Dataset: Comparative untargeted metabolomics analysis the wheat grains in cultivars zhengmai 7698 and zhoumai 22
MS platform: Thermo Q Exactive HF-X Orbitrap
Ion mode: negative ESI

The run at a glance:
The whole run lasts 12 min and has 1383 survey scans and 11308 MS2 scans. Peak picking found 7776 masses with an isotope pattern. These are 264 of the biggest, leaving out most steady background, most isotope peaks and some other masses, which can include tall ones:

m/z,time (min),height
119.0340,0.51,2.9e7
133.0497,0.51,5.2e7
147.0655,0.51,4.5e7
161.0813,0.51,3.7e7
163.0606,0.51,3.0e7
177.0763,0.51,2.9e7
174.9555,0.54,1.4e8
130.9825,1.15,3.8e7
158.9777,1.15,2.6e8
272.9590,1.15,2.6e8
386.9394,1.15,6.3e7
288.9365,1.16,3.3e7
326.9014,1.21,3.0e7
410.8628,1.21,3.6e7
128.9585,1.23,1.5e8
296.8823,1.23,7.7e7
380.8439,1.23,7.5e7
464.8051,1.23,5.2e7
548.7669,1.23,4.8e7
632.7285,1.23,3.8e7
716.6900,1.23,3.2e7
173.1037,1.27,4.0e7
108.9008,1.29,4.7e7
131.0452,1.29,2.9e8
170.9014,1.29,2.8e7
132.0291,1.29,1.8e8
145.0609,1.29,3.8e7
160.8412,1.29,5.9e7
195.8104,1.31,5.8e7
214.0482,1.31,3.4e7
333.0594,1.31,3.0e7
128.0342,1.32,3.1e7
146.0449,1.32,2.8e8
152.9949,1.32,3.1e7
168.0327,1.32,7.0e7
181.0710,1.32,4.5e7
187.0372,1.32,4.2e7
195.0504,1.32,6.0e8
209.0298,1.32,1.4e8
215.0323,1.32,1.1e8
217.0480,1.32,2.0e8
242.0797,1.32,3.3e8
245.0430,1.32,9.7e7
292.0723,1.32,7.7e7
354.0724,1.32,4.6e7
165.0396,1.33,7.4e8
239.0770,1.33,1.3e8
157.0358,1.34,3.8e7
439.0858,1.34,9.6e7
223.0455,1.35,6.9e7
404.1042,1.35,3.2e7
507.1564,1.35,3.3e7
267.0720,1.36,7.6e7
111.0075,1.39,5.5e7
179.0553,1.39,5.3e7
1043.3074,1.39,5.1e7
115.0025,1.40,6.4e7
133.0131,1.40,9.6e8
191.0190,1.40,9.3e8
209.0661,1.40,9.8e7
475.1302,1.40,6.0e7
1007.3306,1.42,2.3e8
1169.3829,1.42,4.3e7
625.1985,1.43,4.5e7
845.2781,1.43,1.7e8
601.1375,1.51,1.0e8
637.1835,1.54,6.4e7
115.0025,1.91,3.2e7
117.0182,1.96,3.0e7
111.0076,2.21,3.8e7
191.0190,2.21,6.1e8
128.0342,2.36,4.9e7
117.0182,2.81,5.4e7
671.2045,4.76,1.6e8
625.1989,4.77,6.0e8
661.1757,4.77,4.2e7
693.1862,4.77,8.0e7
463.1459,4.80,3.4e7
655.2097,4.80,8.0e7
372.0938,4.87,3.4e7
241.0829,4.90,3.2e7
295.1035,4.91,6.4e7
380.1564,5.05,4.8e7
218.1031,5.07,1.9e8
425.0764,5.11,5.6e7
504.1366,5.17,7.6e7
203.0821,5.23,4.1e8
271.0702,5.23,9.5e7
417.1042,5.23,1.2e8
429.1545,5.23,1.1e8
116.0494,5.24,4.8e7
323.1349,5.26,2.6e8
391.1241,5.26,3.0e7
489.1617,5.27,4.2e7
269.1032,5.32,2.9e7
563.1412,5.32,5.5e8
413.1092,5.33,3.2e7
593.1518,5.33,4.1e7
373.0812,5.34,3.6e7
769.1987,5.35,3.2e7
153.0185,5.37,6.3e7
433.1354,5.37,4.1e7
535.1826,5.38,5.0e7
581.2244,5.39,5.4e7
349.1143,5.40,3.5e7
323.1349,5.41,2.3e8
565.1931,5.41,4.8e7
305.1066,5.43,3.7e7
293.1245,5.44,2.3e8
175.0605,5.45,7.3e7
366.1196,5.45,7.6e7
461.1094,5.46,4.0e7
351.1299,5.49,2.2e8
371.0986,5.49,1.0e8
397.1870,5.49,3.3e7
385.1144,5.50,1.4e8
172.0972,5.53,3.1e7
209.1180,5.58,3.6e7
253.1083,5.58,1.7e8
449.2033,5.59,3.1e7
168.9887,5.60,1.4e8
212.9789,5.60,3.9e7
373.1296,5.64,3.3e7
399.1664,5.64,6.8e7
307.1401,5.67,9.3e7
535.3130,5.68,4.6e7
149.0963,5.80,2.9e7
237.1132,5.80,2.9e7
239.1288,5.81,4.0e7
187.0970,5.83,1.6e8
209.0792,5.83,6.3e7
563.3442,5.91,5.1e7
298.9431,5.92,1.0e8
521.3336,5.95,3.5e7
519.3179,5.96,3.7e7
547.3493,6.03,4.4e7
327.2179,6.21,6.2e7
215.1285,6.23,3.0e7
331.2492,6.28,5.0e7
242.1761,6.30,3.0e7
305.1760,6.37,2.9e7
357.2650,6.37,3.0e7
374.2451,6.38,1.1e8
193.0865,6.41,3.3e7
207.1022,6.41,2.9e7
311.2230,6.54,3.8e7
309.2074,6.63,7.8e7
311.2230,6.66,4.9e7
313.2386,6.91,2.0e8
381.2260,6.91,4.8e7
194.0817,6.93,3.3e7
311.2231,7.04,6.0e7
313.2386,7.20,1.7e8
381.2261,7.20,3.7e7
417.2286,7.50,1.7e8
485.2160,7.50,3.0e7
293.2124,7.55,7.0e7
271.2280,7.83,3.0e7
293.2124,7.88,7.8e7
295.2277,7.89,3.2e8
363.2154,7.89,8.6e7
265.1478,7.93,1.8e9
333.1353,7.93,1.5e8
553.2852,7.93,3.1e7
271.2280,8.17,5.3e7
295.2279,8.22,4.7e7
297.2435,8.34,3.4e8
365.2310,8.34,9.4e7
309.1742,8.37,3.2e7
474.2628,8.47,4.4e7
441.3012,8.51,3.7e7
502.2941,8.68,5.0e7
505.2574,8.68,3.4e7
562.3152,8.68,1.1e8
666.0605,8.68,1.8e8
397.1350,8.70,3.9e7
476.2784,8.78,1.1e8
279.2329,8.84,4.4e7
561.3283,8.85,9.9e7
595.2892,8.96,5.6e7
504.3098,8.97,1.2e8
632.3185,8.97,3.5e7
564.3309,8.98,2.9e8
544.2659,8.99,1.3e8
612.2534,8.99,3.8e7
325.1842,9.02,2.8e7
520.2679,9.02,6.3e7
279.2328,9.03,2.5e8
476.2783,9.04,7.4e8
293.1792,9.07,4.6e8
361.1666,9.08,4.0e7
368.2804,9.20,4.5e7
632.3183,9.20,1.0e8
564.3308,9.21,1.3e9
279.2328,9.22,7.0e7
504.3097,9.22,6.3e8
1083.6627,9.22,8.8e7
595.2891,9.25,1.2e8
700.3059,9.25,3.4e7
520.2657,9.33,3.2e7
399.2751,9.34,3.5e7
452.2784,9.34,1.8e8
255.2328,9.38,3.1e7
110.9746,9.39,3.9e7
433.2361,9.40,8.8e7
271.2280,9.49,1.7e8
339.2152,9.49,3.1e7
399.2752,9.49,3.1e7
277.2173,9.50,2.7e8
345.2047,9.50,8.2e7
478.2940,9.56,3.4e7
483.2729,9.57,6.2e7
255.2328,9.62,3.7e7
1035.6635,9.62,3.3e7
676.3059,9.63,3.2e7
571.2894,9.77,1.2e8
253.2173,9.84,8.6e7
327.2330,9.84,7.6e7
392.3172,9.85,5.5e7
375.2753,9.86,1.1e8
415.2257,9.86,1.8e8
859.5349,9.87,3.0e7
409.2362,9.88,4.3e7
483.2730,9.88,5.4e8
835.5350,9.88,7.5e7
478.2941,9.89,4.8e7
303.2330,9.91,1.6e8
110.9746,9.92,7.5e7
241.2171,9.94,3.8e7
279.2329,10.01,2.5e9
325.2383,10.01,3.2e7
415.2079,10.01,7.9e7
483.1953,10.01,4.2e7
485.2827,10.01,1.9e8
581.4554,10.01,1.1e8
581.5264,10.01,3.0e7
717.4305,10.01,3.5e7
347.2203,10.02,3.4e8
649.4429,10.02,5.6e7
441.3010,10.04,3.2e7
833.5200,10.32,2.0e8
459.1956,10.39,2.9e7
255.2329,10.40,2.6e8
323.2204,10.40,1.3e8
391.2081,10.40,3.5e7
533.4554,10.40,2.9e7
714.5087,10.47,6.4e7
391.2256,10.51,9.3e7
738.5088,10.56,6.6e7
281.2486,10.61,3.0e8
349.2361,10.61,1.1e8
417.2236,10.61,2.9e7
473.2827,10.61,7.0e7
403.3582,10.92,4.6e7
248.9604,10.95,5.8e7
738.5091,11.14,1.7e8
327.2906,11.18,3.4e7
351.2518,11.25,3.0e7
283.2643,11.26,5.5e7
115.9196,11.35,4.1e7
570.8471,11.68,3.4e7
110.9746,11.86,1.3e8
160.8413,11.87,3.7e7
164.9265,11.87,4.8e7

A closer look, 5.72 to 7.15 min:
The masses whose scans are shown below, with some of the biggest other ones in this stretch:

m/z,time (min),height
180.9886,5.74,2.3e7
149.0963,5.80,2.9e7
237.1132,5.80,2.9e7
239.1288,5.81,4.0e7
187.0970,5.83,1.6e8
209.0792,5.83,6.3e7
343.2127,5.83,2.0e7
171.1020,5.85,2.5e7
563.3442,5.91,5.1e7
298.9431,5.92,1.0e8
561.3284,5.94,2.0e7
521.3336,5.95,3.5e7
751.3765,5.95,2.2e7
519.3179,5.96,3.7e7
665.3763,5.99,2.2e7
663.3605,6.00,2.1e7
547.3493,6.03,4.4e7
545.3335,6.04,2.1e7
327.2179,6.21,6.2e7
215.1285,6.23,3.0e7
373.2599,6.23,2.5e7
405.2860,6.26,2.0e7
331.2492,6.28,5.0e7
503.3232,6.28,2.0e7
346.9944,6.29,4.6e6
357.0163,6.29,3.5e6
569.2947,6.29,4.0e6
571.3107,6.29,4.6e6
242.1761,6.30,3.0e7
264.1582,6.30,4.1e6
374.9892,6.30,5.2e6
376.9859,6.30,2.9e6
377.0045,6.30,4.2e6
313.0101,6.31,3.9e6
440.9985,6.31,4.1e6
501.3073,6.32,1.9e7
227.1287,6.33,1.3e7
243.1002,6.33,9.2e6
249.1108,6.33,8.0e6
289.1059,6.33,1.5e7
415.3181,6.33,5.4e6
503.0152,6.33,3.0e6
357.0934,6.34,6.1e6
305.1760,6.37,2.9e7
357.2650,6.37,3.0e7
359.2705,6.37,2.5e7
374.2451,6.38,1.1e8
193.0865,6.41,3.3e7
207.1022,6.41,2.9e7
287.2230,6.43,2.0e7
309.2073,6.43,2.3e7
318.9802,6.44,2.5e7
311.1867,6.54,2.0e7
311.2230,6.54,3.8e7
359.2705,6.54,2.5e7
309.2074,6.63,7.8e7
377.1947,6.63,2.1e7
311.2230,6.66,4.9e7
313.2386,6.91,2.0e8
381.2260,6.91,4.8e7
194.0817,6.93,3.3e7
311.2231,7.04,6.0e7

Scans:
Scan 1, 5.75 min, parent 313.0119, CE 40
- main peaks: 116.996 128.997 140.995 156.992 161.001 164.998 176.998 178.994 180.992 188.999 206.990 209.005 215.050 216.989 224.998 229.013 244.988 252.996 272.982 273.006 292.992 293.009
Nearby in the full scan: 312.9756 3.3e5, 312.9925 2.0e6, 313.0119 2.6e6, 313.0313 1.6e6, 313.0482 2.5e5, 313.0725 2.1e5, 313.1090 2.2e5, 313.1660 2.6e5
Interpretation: Reads as metal adduct ion. The spectrum may be mixed.

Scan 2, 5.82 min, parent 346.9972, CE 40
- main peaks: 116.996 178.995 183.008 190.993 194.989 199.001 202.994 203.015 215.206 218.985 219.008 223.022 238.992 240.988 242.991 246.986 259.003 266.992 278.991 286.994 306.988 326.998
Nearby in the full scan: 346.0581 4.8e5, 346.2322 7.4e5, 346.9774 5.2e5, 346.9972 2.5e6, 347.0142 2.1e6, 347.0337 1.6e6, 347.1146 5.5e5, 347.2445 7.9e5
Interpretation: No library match. No confident formula. The spectrum may be mixed.

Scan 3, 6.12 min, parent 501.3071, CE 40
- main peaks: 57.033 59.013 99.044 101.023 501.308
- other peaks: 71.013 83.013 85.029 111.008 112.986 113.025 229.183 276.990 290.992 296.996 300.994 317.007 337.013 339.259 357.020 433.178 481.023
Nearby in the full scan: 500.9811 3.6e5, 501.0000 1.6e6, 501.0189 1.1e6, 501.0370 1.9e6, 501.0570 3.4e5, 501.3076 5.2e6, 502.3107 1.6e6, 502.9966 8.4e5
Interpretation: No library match. Ranked ion formulas (unconfirmed): C27H41N4O5- 0.09. The spectrum may be mixed.

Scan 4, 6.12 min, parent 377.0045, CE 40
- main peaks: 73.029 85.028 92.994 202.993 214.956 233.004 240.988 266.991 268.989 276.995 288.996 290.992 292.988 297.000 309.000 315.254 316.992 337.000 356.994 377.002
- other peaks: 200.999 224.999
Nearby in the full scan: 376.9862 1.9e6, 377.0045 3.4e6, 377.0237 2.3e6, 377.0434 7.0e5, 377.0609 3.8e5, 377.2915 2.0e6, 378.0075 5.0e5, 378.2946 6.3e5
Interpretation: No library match. No confident formula. The spectrum may be mixed.

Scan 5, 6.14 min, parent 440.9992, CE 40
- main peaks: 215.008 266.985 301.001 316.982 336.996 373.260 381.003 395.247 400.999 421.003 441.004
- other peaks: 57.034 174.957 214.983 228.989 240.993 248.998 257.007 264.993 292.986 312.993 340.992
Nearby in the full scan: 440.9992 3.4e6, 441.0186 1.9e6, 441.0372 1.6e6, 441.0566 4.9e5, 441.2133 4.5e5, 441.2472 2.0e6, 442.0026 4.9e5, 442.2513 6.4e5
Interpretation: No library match. No confident formula. The spectrum may be mixed.

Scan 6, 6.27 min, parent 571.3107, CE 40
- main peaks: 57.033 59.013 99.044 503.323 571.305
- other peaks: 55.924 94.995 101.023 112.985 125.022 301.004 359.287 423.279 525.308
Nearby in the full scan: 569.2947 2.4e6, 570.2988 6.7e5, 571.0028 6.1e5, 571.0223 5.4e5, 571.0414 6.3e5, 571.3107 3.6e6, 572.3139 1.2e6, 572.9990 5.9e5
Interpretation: Tentative composition C27H48NaO11-. Another ion of the same compound would help confirm this.

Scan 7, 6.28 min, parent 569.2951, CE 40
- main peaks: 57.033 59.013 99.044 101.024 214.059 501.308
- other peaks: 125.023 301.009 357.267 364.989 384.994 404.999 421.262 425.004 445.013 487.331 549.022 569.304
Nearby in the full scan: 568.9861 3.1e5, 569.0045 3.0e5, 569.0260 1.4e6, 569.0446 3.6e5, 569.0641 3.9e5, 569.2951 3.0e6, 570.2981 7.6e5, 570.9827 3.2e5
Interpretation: Tentative composition C27H46NaO11-. Another ion of the same compound would help confirm this.
Peak formulas, by exact mass:
m/z 57.033 C3H5O-
m/z 59.013 C2H3O2-
m/z 99.044 C5H7O2-
m/z 101.024 C4H5O3-
m/z 125.023 C6H5O3-

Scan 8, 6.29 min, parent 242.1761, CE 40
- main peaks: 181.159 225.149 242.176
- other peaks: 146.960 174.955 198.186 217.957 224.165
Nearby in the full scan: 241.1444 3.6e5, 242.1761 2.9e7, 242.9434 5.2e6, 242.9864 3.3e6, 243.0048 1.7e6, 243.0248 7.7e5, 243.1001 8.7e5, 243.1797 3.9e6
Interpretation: Ion C13H24NO3-, likely [M-H]- of C13H25NO3; structure open.

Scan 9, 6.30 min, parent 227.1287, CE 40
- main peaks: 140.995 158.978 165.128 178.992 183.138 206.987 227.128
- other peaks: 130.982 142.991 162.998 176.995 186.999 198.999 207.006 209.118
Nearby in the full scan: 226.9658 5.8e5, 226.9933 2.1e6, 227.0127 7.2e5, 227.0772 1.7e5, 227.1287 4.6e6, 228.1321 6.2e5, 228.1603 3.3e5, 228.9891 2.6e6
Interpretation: Ion C12H19O4-, likely [M-H]- of C12H20O4; structure open.
Peak formulas, by exact mass:
m/z 165.128 C11H17O- loss of CH2O3
m/z 183.138 C11H19O2- loss of CO2
m/z 209.118 C12H17O3- loss of H2O
m/z 227.128 C12H19O4- precursor

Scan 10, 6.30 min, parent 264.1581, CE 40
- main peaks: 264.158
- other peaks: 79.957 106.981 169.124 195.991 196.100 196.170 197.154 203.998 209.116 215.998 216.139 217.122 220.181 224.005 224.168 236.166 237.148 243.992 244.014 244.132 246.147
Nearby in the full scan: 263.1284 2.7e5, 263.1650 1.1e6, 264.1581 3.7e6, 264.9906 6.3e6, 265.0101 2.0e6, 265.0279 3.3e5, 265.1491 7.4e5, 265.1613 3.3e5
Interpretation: Appears at about the same time as scan 8, and the two masses fit one molecule, C13H25NO3, as [M-H]- there and [M+Na-2H]- here. So this ion is probably C13H23NNaO3-.

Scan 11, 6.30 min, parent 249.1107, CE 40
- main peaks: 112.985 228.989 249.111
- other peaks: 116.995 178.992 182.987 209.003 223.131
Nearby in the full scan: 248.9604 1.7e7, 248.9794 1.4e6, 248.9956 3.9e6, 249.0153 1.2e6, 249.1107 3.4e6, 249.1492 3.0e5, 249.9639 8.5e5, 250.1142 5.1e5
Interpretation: Comes out with scan 9, and the two masses fit one molecule, C12H20O4, as [M-H]- there and [M+Na-2H]- here. So this ion is probably C12H18NaO4-.
Peak formulas, by exact mass:
m/z 112.985 C2H2NaO4-
m/z 249.111 C12H18NaO4- precursor

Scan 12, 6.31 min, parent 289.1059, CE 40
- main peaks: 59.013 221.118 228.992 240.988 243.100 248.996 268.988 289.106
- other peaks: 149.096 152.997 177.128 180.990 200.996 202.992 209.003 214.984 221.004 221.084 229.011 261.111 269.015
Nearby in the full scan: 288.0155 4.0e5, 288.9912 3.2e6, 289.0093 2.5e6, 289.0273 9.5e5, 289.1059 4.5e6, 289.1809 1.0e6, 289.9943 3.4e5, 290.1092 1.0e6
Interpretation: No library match. No confident formula. Neutral losses: CH2O2 to 243.100. The spectrum may be mixed.

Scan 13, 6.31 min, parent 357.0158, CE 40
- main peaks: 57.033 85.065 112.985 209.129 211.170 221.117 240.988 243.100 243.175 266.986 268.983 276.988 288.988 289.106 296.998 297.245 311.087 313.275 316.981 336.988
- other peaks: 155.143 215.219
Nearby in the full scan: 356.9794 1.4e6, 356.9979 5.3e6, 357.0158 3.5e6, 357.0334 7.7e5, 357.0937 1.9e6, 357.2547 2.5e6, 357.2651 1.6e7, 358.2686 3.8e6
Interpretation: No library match. No confident formula. The spectrum may be mixed.

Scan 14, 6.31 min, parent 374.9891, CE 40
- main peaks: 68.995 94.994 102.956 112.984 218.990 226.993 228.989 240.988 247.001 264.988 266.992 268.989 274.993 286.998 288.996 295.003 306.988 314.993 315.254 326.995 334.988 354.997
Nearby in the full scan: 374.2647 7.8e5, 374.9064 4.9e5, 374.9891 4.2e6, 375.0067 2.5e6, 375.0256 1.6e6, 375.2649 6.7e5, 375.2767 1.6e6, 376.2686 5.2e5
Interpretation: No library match. No confident formula. The spectrum may be mixed.

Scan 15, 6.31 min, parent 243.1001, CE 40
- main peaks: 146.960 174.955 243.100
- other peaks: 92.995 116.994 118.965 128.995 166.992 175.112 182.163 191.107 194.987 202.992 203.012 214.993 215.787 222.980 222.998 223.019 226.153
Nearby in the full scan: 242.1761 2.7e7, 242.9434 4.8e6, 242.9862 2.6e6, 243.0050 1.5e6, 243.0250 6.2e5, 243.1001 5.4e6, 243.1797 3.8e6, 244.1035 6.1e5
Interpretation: Tentative composition C13H16NaO3-. Another ion of the same compound would help confirm this. The spectrum may be mixed.

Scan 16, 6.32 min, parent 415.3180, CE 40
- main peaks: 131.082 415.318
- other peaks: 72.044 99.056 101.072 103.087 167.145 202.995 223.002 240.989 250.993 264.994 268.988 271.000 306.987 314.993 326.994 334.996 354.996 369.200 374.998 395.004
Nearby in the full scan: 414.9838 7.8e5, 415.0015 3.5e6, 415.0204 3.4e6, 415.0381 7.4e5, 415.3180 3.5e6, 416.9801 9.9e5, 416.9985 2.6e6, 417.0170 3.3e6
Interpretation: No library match. No confident formula. The spectrum may be mixed.

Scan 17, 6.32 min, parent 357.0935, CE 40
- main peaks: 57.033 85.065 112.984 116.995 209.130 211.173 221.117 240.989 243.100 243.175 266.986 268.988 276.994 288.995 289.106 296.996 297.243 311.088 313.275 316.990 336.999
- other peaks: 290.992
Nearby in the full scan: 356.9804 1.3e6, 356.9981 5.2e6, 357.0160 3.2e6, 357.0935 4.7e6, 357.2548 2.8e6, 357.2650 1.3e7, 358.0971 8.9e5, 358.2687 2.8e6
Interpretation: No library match. No confident formula. The spectrum may be mixed.

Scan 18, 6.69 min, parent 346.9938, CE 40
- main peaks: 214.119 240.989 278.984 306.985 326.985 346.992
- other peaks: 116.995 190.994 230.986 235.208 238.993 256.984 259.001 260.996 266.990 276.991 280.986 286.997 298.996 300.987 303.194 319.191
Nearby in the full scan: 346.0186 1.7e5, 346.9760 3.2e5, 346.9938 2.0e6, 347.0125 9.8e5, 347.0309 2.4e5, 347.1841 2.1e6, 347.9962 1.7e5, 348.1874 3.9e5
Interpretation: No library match. No confident formula. Neutral losses: HF to 326.985. The spectrum may be mixed.

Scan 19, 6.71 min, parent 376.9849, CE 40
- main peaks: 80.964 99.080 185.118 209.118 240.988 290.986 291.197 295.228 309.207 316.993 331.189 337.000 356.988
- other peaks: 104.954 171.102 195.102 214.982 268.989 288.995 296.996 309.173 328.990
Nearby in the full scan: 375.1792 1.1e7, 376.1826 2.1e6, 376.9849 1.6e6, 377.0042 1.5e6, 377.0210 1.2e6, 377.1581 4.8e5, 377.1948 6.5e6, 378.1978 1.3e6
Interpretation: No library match. No confident formula. The spectrum may be mixed.

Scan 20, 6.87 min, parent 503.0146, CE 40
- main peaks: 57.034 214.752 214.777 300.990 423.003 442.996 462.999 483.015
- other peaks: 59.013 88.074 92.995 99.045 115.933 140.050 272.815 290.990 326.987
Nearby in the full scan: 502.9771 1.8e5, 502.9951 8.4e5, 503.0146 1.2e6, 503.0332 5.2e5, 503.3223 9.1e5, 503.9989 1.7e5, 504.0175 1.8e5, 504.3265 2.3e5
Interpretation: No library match. No confident formula. The spectrum may be mixed.

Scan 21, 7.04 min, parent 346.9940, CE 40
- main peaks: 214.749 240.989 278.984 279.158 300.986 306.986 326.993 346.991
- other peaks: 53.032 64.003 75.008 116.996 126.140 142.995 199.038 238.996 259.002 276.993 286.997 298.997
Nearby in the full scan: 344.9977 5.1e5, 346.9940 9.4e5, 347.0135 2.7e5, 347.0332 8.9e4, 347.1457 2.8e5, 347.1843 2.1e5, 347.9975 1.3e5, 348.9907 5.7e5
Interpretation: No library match. No confident formula. Neutral losses: CH2O2 to 300.986.

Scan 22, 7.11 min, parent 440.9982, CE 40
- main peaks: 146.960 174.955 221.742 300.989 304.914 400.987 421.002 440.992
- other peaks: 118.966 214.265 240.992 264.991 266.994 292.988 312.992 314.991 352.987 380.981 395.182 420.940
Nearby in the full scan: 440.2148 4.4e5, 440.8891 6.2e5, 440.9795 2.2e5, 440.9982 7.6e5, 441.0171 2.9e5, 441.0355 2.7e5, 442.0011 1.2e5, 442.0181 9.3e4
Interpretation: Reads as inorganic or metal-containing ion. The spectrum may be mixed.

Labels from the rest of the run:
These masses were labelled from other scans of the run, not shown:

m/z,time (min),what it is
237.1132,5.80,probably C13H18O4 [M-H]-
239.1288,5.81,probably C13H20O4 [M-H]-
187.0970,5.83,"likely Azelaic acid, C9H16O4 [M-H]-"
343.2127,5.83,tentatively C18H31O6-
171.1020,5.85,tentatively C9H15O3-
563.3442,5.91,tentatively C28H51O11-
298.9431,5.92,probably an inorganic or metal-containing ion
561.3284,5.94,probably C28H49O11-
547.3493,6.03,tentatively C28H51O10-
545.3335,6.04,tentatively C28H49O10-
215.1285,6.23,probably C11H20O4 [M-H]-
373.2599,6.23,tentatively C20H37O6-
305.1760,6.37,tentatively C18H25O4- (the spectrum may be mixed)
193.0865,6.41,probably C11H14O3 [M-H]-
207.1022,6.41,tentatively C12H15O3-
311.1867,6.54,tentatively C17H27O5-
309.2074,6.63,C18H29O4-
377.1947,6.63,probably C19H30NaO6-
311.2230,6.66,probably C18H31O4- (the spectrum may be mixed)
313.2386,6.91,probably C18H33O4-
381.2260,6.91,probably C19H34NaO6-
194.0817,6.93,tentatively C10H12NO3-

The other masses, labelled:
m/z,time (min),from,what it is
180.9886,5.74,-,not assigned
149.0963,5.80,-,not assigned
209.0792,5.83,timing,probably [M+Na-2H]- of the molecule that gives 187.0970 (likely Azelaic acid)
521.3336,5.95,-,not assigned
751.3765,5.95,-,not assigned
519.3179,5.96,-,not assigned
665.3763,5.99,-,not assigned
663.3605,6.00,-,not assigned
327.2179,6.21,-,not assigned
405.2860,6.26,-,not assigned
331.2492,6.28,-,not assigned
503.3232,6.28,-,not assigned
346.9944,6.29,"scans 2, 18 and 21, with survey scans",probably an isotope peak of 344.9978
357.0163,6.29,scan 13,not assigned
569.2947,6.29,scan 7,tentatively C27H46NaO11-
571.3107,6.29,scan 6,tentatively C27H48NaO11-
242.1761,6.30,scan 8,probably C13H25NO3 [M-H]-
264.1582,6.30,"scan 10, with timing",probably [M+Na-2H]- of the molecule that gives 242.1761 (C13H25NO3)
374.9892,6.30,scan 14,not assigned
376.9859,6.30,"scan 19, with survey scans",probably an isotope peak of 374.9892
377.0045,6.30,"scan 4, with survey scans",probably an isotope peak of 375.0073
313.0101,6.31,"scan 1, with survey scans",probably an isotope peak of 311.0128
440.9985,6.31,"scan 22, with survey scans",probably an isotope peak of 439.0019
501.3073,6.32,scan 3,not assigned
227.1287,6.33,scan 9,probably C12H20O4 [M-H]-
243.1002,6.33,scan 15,tentatively C13H16NaO3- (the spectrum may be mixed)
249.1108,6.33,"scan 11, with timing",probably [M+Na-2H]- of the molecule that gives 227.1287 (C12H20O4)
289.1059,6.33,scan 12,not assigned
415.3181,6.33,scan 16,not assigned
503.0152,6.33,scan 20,not assigned
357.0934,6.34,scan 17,not assigned
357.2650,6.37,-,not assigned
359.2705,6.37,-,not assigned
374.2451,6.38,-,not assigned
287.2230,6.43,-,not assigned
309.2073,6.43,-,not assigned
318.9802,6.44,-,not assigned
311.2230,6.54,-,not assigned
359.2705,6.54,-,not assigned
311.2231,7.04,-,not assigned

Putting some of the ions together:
- At 5.83 min, 2 masses probably come from one molecule, likely Azelaic acid (C9H16O4): 187.0970 [M-H]- and 209.0792 [M+Na-2H]-.
- At 6.30 min, 2 masses probably come from one molecule, C13H25NO3: 242.1761 [M-H]- and 264.1582 [M+Na-2H]-.
- At 6.33 min, 2 masses probably come from one molecule, C12H20O4: 227.1287 [M-H]- and 249.1108 [M+Na-2H]-.